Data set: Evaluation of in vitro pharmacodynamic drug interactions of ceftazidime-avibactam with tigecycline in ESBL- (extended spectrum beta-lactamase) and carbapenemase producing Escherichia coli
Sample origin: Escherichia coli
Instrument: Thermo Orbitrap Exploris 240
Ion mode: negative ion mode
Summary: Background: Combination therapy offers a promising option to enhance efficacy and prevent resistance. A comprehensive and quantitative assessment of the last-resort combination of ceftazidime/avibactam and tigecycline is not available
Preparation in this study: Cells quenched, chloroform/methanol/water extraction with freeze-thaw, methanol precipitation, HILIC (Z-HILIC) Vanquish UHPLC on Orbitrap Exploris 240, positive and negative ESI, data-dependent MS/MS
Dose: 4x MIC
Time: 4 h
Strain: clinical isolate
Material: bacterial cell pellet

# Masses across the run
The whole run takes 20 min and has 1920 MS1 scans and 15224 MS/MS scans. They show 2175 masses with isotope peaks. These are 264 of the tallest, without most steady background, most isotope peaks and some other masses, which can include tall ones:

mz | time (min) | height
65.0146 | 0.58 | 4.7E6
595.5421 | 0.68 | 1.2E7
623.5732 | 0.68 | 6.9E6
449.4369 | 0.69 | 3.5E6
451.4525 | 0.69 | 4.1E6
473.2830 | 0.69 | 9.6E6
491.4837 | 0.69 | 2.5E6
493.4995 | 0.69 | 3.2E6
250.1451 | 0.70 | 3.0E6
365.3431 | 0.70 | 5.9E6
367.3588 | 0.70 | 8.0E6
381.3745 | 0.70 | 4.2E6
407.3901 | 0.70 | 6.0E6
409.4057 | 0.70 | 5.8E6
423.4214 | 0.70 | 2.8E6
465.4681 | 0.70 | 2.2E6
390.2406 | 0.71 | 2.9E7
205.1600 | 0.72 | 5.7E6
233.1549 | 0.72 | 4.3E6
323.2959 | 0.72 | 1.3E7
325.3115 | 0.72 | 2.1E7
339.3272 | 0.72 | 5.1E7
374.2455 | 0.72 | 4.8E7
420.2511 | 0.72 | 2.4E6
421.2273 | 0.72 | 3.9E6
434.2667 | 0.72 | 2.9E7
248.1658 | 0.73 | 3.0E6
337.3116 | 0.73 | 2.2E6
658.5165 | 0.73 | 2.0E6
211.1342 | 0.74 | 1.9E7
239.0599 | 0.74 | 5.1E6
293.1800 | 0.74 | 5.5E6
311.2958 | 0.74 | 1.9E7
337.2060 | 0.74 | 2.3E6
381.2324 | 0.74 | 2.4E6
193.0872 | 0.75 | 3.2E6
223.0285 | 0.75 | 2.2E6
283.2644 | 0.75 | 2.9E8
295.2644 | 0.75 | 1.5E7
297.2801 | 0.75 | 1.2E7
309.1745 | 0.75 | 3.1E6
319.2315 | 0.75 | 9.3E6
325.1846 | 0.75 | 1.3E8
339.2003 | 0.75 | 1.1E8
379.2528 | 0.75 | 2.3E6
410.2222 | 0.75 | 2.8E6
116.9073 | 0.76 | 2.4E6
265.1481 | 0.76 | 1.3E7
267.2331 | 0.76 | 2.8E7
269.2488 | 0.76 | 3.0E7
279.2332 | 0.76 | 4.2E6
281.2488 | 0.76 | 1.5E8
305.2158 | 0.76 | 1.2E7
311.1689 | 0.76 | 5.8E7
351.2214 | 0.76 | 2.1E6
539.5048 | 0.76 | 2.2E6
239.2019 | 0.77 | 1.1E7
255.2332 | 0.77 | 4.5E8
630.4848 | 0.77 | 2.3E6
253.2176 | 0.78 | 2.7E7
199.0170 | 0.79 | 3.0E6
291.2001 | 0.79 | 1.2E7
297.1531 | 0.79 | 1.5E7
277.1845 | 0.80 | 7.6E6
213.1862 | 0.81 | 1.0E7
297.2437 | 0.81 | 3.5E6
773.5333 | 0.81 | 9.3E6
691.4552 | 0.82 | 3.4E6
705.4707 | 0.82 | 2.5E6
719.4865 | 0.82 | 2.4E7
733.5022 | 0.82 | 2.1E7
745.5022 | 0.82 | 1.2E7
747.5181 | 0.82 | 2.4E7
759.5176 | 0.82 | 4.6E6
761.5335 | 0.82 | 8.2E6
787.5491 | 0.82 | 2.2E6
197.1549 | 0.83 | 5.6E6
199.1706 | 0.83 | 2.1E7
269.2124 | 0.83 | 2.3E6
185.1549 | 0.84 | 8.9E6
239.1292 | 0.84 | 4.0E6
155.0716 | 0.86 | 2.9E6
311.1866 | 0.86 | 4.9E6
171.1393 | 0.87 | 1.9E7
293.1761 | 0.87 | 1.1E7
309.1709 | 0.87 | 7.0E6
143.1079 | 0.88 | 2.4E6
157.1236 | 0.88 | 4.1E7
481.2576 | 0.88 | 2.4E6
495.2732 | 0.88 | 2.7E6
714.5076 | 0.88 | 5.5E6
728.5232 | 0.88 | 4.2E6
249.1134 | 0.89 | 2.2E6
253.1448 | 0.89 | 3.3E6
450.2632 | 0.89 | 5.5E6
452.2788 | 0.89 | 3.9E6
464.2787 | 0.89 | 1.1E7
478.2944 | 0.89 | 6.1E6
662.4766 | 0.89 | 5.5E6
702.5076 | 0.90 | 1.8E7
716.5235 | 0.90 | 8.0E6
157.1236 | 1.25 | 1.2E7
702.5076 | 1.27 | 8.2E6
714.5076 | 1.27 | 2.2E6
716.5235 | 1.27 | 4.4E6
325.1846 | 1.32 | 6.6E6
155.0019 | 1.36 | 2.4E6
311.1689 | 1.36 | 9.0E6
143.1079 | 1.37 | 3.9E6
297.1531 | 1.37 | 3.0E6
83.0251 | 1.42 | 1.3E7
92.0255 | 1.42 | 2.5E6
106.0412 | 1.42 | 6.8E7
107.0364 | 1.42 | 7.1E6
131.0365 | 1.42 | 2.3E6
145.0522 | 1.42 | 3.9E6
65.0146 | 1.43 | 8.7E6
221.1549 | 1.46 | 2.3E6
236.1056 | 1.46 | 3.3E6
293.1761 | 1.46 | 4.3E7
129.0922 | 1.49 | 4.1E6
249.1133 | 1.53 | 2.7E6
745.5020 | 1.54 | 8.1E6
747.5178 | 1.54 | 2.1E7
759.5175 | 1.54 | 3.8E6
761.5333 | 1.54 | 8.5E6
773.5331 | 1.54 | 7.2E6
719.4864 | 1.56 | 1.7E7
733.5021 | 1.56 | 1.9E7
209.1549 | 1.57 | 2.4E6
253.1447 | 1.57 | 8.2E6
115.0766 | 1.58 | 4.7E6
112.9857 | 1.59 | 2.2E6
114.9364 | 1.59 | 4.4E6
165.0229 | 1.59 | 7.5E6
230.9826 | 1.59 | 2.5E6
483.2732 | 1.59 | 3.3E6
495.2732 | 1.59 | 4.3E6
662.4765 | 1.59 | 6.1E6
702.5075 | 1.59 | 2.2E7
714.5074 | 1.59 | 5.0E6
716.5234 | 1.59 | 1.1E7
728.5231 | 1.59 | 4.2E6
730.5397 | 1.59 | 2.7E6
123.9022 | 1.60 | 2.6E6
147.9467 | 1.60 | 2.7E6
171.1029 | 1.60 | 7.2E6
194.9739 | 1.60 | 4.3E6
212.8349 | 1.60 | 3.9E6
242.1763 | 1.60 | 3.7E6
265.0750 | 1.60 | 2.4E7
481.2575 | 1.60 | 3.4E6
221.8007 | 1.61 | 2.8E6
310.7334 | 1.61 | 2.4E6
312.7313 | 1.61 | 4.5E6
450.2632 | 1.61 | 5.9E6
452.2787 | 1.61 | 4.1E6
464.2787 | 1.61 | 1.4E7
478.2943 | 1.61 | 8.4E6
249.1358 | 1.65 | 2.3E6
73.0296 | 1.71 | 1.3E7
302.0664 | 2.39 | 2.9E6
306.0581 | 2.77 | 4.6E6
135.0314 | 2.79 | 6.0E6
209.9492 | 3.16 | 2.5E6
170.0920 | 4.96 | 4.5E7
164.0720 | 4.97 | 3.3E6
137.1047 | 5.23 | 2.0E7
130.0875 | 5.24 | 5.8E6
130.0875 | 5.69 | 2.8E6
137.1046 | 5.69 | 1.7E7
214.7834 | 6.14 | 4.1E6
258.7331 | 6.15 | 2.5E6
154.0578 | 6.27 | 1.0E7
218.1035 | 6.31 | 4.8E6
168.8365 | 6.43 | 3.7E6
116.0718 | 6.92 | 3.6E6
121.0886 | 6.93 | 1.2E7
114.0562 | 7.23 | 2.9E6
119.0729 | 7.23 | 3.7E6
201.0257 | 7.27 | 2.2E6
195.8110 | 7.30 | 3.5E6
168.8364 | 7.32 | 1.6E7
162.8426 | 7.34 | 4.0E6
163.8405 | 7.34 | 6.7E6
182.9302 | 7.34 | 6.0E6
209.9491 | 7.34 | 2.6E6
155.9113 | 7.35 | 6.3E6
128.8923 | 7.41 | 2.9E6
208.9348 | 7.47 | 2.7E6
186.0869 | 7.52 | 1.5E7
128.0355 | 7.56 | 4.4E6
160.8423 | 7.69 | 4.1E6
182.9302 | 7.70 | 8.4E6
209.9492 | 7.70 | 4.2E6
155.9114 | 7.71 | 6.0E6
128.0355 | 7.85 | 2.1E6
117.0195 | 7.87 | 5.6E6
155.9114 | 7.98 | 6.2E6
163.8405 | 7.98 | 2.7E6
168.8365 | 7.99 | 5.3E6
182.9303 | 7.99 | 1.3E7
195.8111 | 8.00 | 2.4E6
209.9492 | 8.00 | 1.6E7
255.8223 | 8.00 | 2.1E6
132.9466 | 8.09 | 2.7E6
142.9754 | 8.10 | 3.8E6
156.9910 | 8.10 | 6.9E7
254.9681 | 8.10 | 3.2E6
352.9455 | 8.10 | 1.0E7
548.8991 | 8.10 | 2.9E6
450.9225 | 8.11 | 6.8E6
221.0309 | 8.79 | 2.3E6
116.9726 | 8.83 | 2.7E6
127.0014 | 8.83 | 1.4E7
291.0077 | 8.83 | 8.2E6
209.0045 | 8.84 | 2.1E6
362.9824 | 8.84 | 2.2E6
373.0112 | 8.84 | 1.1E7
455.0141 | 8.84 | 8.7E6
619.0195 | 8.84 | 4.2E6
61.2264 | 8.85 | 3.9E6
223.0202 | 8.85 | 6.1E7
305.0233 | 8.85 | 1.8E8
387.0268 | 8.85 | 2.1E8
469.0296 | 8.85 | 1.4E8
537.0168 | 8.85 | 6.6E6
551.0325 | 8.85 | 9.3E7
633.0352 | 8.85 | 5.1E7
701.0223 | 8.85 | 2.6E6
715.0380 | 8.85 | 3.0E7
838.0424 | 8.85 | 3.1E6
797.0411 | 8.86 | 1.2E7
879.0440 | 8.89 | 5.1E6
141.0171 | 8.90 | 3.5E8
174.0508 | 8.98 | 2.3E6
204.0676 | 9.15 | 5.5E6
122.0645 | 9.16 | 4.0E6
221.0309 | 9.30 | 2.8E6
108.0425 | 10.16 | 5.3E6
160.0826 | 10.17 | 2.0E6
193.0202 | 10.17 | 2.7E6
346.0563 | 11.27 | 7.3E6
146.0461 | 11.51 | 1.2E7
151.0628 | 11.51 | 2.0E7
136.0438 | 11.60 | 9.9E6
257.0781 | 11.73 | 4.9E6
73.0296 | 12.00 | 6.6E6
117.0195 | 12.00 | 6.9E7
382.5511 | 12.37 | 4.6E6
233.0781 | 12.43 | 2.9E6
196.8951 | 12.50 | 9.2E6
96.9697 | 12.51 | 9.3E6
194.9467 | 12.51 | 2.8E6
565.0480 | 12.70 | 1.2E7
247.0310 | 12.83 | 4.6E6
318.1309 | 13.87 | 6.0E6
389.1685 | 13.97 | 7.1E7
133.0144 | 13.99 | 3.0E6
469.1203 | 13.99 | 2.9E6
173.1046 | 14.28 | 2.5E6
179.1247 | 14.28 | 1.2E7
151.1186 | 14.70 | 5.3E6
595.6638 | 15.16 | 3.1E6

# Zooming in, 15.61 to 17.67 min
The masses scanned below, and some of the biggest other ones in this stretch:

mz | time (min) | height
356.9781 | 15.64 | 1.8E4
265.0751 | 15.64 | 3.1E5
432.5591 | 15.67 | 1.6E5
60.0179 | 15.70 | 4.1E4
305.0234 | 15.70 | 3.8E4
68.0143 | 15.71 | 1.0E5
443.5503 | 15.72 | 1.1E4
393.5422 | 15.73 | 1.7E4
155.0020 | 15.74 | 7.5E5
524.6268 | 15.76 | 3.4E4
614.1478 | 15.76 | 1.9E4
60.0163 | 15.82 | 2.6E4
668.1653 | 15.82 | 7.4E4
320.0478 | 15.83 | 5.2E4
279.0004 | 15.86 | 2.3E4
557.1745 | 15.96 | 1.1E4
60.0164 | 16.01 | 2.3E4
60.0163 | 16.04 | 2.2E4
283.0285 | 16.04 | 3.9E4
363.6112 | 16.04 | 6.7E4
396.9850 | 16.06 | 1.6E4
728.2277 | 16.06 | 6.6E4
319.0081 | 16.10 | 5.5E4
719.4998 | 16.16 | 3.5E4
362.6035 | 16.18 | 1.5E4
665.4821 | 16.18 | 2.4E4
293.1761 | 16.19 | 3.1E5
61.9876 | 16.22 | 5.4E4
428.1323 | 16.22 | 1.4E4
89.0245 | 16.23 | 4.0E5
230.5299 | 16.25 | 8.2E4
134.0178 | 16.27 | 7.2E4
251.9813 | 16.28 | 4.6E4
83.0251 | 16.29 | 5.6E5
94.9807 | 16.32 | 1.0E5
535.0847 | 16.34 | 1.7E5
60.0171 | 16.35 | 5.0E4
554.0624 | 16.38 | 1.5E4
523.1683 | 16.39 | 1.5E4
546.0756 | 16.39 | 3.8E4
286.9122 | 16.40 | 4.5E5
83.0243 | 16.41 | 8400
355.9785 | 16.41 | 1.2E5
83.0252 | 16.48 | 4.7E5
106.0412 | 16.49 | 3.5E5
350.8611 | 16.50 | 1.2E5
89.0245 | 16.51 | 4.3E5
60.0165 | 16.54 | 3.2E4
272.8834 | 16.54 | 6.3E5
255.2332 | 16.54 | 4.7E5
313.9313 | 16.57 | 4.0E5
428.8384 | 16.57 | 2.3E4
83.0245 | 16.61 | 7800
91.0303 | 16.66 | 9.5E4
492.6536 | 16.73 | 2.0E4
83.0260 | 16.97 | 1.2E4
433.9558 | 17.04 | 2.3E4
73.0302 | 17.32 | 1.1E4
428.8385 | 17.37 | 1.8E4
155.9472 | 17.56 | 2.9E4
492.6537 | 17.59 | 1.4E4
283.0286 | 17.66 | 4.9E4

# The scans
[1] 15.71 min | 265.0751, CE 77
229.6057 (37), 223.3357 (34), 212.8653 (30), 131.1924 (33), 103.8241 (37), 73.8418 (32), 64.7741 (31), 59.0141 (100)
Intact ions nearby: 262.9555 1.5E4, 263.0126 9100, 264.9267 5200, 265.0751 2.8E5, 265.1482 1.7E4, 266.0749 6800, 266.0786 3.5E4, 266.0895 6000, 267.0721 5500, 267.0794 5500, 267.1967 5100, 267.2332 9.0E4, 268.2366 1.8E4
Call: Tentative composition C10H17O6S-. This scan alone may not settle the call. Much of the strong signal is not assigned to this ion.

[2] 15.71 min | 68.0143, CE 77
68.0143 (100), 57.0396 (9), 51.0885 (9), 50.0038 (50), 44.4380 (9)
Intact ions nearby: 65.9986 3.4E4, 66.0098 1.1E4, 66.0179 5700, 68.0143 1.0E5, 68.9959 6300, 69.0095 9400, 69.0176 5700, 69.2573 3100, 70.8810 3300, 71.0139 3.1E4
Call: C3H2NO-; most likely C3H3NO as [M-H]-. No structure assigned.
Peak assignments:
  50.0038: C3N- (loss of H2O)
  68.0143: C3H2NO- precursor

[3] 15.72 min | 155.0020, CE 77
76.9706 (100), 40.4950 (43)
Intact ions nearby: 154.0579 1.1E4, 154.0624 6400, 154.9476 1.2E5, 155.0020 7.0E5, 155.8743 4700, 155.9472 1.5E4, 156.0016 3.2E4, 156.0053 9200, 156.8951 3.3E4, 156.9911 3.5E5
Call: Tentative composition C3H7O5S-. This scan alone may not settle the call.
Peak assignments:
  76.9706: CHO2S- (loss of C2H6O3)

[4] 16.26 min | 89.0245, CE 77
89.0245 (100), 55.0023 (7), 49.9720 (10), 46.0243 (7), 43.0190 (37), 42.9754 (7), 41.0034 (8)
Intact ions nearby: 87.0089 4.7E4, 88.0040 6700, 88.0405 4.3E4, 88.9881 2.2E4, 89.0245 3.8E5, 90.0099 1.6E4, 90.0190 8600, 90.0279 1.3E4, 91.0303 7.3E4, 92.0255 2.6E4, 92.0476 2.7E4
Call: The ion is C3H5O3-.
Peak assignments:
  41.0034: C2HO- (loss of CH4O2)
  43.0190: C2H3O- (loss of CH2O2)
  89.0245: C3H5O3- precursor

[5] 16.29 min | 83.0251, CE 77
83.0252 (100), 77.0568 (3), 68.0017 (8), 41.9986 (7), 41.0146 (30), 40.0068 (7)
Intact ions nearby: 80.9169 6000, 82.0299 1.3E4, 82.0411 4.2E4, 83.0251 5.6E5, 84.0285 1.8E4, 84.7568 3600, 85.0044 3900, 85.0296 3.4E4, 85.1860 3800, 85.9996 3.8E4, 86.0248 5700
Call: C3H3N2O-; most likely C3H4N2O as [M-H]-. No structure assigned.
Peak assignments:
  41.9986: CNO- (loss of C2H3N)
  68.0017: C2N2O-•
  83.0252: C3H3N2O- precursor
Possible structures for C3H4N2O [M-H]- (probability):
  N-cyanoacetamide, CC(=O)NC#N: 43%
  something else: 57%

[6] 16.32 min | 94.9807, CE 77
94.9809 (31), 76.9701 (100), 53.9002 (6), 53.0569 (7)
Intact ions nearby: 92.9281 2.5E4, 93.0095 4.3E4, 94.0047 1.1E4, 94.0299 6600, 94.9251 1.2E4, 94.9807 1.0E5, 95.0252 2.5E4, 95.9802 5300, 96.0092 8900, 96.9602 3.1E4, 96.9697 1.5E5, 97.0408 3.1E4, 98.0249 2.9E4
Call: The ion is CH3O3S-.
Peak assignments:
  76.9701: CHO2S- (loss of H2O)
  94.9809: CH3O3S- precursor
Possible structures for CH4O3S [M-H]- (probability):
  Methanesulfonic acid, CS(=O)(=O)O: 28%
  C=S(=O)(O)O: 4%
  something else: 68%

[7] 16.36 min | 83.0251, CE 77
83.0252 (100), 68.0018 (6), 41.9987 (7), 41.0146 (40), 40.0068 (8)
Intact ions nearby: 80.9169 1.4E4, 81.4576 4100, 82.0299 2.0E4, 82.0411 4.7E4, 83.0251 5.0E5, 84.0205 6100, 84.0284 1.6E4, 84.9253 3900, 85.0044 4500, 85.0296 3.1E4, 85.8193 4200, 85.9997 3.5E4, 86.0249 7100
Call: C3H3N2O-; most likely C3H4N2O as [M-H]-. No structure assigned.
Peak assignments:
  41.9987: CNO- (loss of C2H3N)
  68.0018: C2N2O-•
  83.0252: C3H3N2O- precursor
Possible structures for C3H4N2O [M-H]- (probability):
  N-cyanoacetamide, CC(=O)NC#N: 43%
  something else: 57%

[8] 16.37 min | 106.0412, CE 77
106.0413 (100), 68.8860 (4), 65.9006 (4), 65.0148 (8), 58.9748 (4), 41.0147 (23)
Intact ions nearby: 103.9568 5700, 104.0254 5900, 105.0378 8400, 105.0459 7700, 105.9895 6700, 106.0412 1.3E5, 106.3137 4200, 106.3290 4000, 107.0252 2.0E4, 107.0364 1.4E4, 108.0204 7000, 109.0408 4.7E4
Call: C5H4N3-; most likely C5H5N3 as [M-H]-. No structure assigned.
Peak assignments:
  65.0148: C3HN2- (loss of C2H3N)
  106.0413: C5H4N3- precursor

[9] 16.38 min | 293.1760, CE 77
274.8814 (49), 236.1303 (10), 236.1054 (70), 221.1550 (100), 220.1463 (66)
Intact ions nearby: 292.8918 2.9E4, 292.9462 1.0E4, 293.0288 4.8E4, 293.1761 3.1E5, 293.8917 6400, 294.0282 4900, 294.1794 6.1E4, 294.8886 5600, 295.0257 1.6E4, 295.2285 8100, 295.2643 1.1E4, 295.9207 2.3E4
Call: The ion is C17H25O4-.
Peak assignments:
  220.1463: C14H20O2-•
  221.1550: C14H21O2- (loss of C3H4O2)
  236.1054: C13H16O4-•
Possible structures for C17H26O4 [M-H]- (probability):
  Embelin, CCCCCCCC=CCCc1c(O)c(O)cc(O)c1O: 14%
  something else: 86%

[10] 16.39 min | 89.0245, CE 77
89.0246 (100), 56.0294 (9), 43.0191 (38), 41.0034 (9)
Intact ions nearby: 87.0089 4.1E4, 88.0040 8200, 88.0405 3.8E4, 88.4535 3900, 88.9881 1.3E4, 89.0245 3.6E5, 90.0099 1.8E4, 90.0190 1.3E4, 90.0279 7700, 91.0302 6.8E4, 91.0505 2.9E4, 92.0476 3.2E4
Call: The ion is C3H5O3-.
Peak assignments:
  41.0034: C2HO- (loss of CH4O2)
  43.0191: C2H3O- (loss of CH2O2)
  89.0246: C3H5O3- precursor

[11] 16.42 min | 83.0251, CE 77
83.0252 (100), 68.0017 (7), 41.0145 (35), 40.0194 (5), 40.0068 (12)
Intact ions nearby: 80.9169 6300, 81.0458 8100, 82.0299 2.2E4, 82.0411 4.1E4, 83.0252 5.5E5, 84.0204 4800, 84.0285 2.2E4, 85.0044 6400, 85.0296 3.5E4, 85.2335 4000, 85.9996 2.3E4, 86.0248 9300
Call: C3H3N2O-; most likely C3H4N2O as [M-H]-. No structure assigned.
Peak assignments:
  40.0194: C2H2N- (loss of HNCO)
  68.0017: C2N2O-•
  83.0252: C3H3N2O- precursor
Possible structures for C3H4N2O [M-H]- (probability):
  N-cyanoacetamide, CC(=O)NC#N: 43%
  something else: 57%

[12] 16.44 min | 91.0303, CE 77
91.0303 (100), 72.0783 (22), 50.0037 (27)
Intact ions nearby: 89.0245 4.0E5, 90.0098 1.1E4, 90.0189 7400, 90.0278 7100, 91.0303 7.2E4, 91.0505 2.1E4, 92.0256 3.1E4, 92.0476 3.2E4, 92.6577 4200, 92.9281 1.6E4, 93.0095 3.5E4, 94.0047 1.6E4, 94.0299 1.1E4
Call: The ion is C5H3N2-. This ion alone may not settle the call.
Peak assignments:
  50.0037: C3N- (loss of C2H3N)
  91.0303: C5H3N2- precursor

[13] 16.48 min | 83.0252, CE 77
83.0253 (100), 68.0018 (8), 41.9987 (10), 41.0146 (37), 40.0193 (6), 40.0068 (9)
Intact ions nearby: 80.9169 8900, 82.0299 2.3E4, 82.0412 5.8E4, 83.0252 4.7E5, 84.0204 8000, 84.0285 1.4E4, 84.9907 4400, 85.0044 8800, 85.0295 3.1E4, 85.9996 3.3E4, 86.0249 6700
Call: C3H3N2O-; most likely C3H4N2O as [M-H]-. No structure assigned.
Peak assignments:
  40.0193: C2H2N- (loss of HNCO)
  41.9987: CNO- (loss of C2H3N)
  68.0018: C2N2O-•
  83.0253: C3H3N2O- precursor
Possible structures for C3H4N2O [M-H]- (probability):
  N-cyanoacetamide, CC(=O)NC#N: 31%
  something else: 69%

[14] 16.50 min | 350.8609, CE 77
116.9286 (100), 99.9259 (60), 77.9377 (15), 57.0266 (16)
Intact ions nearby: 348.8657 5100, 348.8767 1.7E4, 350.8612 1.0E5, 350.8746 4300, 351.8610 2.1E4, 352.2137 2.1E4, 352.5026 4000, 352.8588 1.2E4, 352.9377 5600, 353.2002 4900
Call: Reads as inorganic or metal-containing ion. This scan alone may not settle the call.

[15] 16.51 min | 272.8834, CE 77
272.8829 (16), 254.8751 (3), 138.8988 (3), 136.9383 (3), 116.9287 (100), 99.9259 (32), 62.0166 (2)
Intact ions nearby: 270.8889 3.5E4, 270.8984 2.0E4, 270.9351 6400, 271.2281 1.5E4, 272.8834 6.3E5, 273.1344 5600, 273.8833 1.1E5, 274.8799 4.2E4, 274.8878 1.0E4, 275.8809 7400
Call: Reads as inorganic or metal-containing ion. This scan alone may not settle the call.

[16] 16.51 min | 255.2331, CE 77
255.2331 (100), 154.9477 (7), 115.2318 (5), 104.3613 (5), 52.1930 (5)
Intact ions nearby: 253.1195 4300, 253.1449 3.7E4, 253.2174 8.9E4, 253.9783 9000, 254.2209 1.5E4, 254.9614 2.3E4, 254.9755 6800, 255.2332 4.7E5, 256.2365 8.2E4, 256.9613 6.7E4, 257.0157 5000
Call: The ion is C16H31O2-. This scan alone may not settle the call.

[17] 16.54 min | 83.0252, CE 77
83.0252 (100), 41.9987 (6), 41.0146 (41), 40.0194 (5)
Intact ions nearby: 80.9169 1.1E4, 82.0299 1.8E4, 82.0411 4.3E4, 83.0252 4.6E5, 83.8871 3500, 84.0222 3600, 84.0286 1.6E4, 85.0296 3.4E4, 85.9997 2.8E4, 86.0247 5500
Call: C3H3N2O-; most likely C3H4N2O as [M-H]-. No structure assigned.
Peak assignments:
  40.0194: C2H2N- (loss of HNCO)
  41.9987: CNO- (loss of C2H3N)
  83.0252: C3H3N2O- precursor
Possible structures for C3H4N2O [M-H]- (probability):
  N-cyanoacetamide, CC(=O)NC#N: 31%
  something else: 69%

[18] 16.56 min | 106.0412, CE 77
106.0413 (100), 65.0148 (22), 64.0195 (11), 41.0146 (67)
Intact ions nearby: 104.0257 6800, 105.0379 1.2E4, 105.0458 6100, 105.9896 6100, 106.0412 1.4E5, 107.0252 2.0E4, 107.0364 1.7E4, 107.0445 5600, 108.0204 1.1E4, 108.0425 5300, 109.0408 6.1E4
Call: C5H4N3-; most likely C5H5N3 as [M-H]-. No structure assigned.
Peak assignments:
  64.0195: C4H2N- (loss of CH2N2)
  65.0148: C3HN2- (loss of C2H3N)
  106.0413: C5H4N3- precursor
Possible structures for C5H5N3 [M-H]- (probability):
  5-ethynyl-1H-imidazol-2-amine, C#Cc1cnc(N)[nH]1: 10%
  CC(CC#N)=NC#N (in silico): 4%
  something else: 86%

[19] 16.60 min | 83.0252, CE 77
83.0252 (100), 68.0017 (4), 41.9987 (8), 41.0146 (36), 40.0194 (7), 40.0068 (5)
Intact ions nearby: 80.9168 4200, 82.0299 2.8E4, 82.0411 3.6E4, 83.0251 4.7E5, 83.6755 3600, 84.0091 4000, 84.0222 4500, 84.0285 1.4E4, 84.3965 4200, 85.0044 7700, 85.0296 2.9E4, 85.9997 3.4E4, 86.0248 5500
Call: C3H3N2O-; most likely C3H4N2O as [M-H]-. No structure assigned.
Peak assignments:
  40.0194: C2H2N- (loss of HNCO)
  41.9987: CNO- (loss of C2H3N)
  68.0017: C2N2O-•
  83.0252: C3H3N2O- precursor
Possible structures for C3H4N2O [M-H]- (probability):
  N-cyanoacetamide, CC(=O)NC#N: 31%
  something else: 69%

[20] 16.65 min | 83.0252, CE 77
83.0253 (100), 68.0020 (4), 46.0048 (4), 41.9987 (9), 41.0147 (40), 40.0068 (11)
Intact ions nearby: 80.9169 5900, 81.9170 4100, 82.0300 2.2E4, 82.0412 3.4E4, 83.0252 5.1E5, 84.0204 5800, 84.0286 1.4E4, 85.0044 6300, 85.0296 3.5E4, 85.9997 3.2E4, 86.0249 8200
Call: C3H3N2O-; most likely C3H4N2O as [M-H]-. No structure assigned.
Peak assignments:
  41.9987: CNO- (loss of C2H3N)
  68.0020: C2N2O-•
  83.0253: C3H3N2O- precursor
Possible structures for C3H4N2O [M-H]- (probability):
  N-cyanoacetamide, CC(=O)NC#N: 43%
  something else: 57%

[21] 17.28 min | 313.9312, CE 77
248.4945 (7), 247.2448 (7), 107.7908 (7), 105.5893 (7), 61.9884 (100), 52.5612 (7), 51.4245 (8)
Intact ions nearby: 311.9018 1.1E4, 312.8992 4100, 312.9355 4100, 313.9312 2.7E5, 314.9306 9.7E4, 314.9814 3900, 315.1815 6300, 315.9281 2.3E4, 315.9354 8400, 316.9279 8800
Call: Reads as inorganic or metal-containing ion. This scan alone may not settle the call.

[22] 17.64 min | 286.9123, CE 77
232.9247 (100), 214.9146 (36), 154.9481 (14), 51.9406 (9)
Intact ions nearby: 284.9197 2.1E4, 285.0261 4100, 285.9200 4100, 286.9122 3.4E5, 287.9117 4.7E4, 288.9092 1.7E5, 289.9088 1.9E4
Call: Reads as inorganic or metal-containing ion. This scan alone may not settle the call.

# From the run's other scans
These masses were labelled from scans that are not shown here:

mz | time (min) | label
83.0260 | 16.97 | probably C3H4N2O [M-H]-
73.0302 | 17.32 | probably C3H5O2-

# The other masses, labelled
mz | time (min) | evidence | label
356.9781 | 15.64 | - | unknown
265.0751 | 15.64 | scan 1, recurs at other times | tentatively C10H17O6S- (the spectrum may be mixed) (perhaps background, or a peak's tail)
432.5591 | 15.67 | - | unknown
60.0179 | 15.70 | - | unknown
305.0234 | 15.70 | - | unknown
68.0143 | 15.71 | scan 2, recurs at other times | probably C3H3NO [M-H]- (perhaps background, or a peak's tail)
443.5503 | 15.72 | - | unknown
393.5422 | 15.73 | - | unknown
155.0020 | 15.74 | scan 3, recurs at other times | tentatively C3H7O5S- (perhaps background, or a peak's tail)
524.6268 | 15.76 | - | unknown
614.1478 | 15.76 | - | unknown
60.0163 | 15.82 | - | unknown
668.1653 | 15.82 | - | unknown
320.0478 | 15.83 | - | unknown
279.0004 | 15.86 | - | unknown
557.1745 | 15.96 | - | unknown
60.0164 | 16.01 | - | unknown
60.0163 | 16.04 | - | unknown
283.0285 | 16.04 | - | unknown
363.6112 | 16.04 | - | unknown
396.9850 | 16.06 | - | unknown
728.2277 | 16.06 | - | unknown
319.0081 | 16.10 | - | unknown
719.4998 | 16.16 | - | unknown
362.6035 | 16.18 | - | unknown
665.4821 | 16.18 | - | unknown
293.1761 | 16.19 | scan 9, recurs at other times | C17H25O4- (perhaps background, or a peak's tail)
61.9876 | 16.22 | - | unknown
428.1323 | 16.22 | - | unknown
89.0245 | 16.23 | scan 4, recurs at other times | C3H5O3- (perhaps background, or a peak's tail)
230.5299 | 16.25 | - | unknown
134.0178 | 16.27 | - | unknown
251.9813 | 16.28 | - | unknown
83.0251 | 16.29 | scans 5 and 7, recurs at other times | probably C3H4N2O [M-H]- (perhaps background, or a peak's tail)
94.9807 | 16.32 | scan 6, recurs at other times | CH3O3S- (perhaps background, or a peak's tail)
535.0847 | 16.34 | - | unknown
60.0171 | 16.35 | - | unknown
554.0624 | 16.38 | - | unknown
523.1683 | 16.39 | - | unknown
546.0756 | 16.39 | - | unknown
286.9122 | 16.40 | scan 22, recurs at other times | probably an inorganic or metal-containing ion (perhaps background, or a peak's tail)
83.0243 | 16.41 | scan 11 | probably C3H4N2O [M-H]-
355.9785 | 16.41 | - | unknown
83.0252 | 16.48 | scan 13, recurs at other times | probably C3H4N2O [M-H]- (perhaps background, or a peak's tail)
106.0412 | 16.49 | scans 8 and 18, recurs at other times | probably C5H5N3 [M-H]- (perhaps background, or a peak's tail)
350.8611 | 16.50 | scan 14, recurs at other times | probably an inorganic or metal-containing ion (perhaps background, or a peak's tail)
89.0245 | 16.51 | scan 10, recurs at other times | C3H5O3- (perhaps background, or a peak's tail)
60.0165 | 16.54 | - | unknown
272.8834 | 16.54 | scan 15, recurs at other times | probably an inorganic or metal-containing ion (perhaps background, or a peak's tail)
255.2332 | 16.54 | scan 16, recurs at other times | probably C16H31O2- (perhaps background, or a peak's tail)
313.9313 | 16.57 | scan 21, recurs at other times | probably an inorganic or metal-containing ion (perhaps background, or a peak's tail)
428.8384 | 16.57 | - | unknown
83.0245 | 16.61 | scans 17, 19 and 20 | probably C3H4N2O [M-H]-
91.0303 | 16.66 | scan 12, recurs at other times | probably C5H3N2- (perhaps background, or a peak's tail)
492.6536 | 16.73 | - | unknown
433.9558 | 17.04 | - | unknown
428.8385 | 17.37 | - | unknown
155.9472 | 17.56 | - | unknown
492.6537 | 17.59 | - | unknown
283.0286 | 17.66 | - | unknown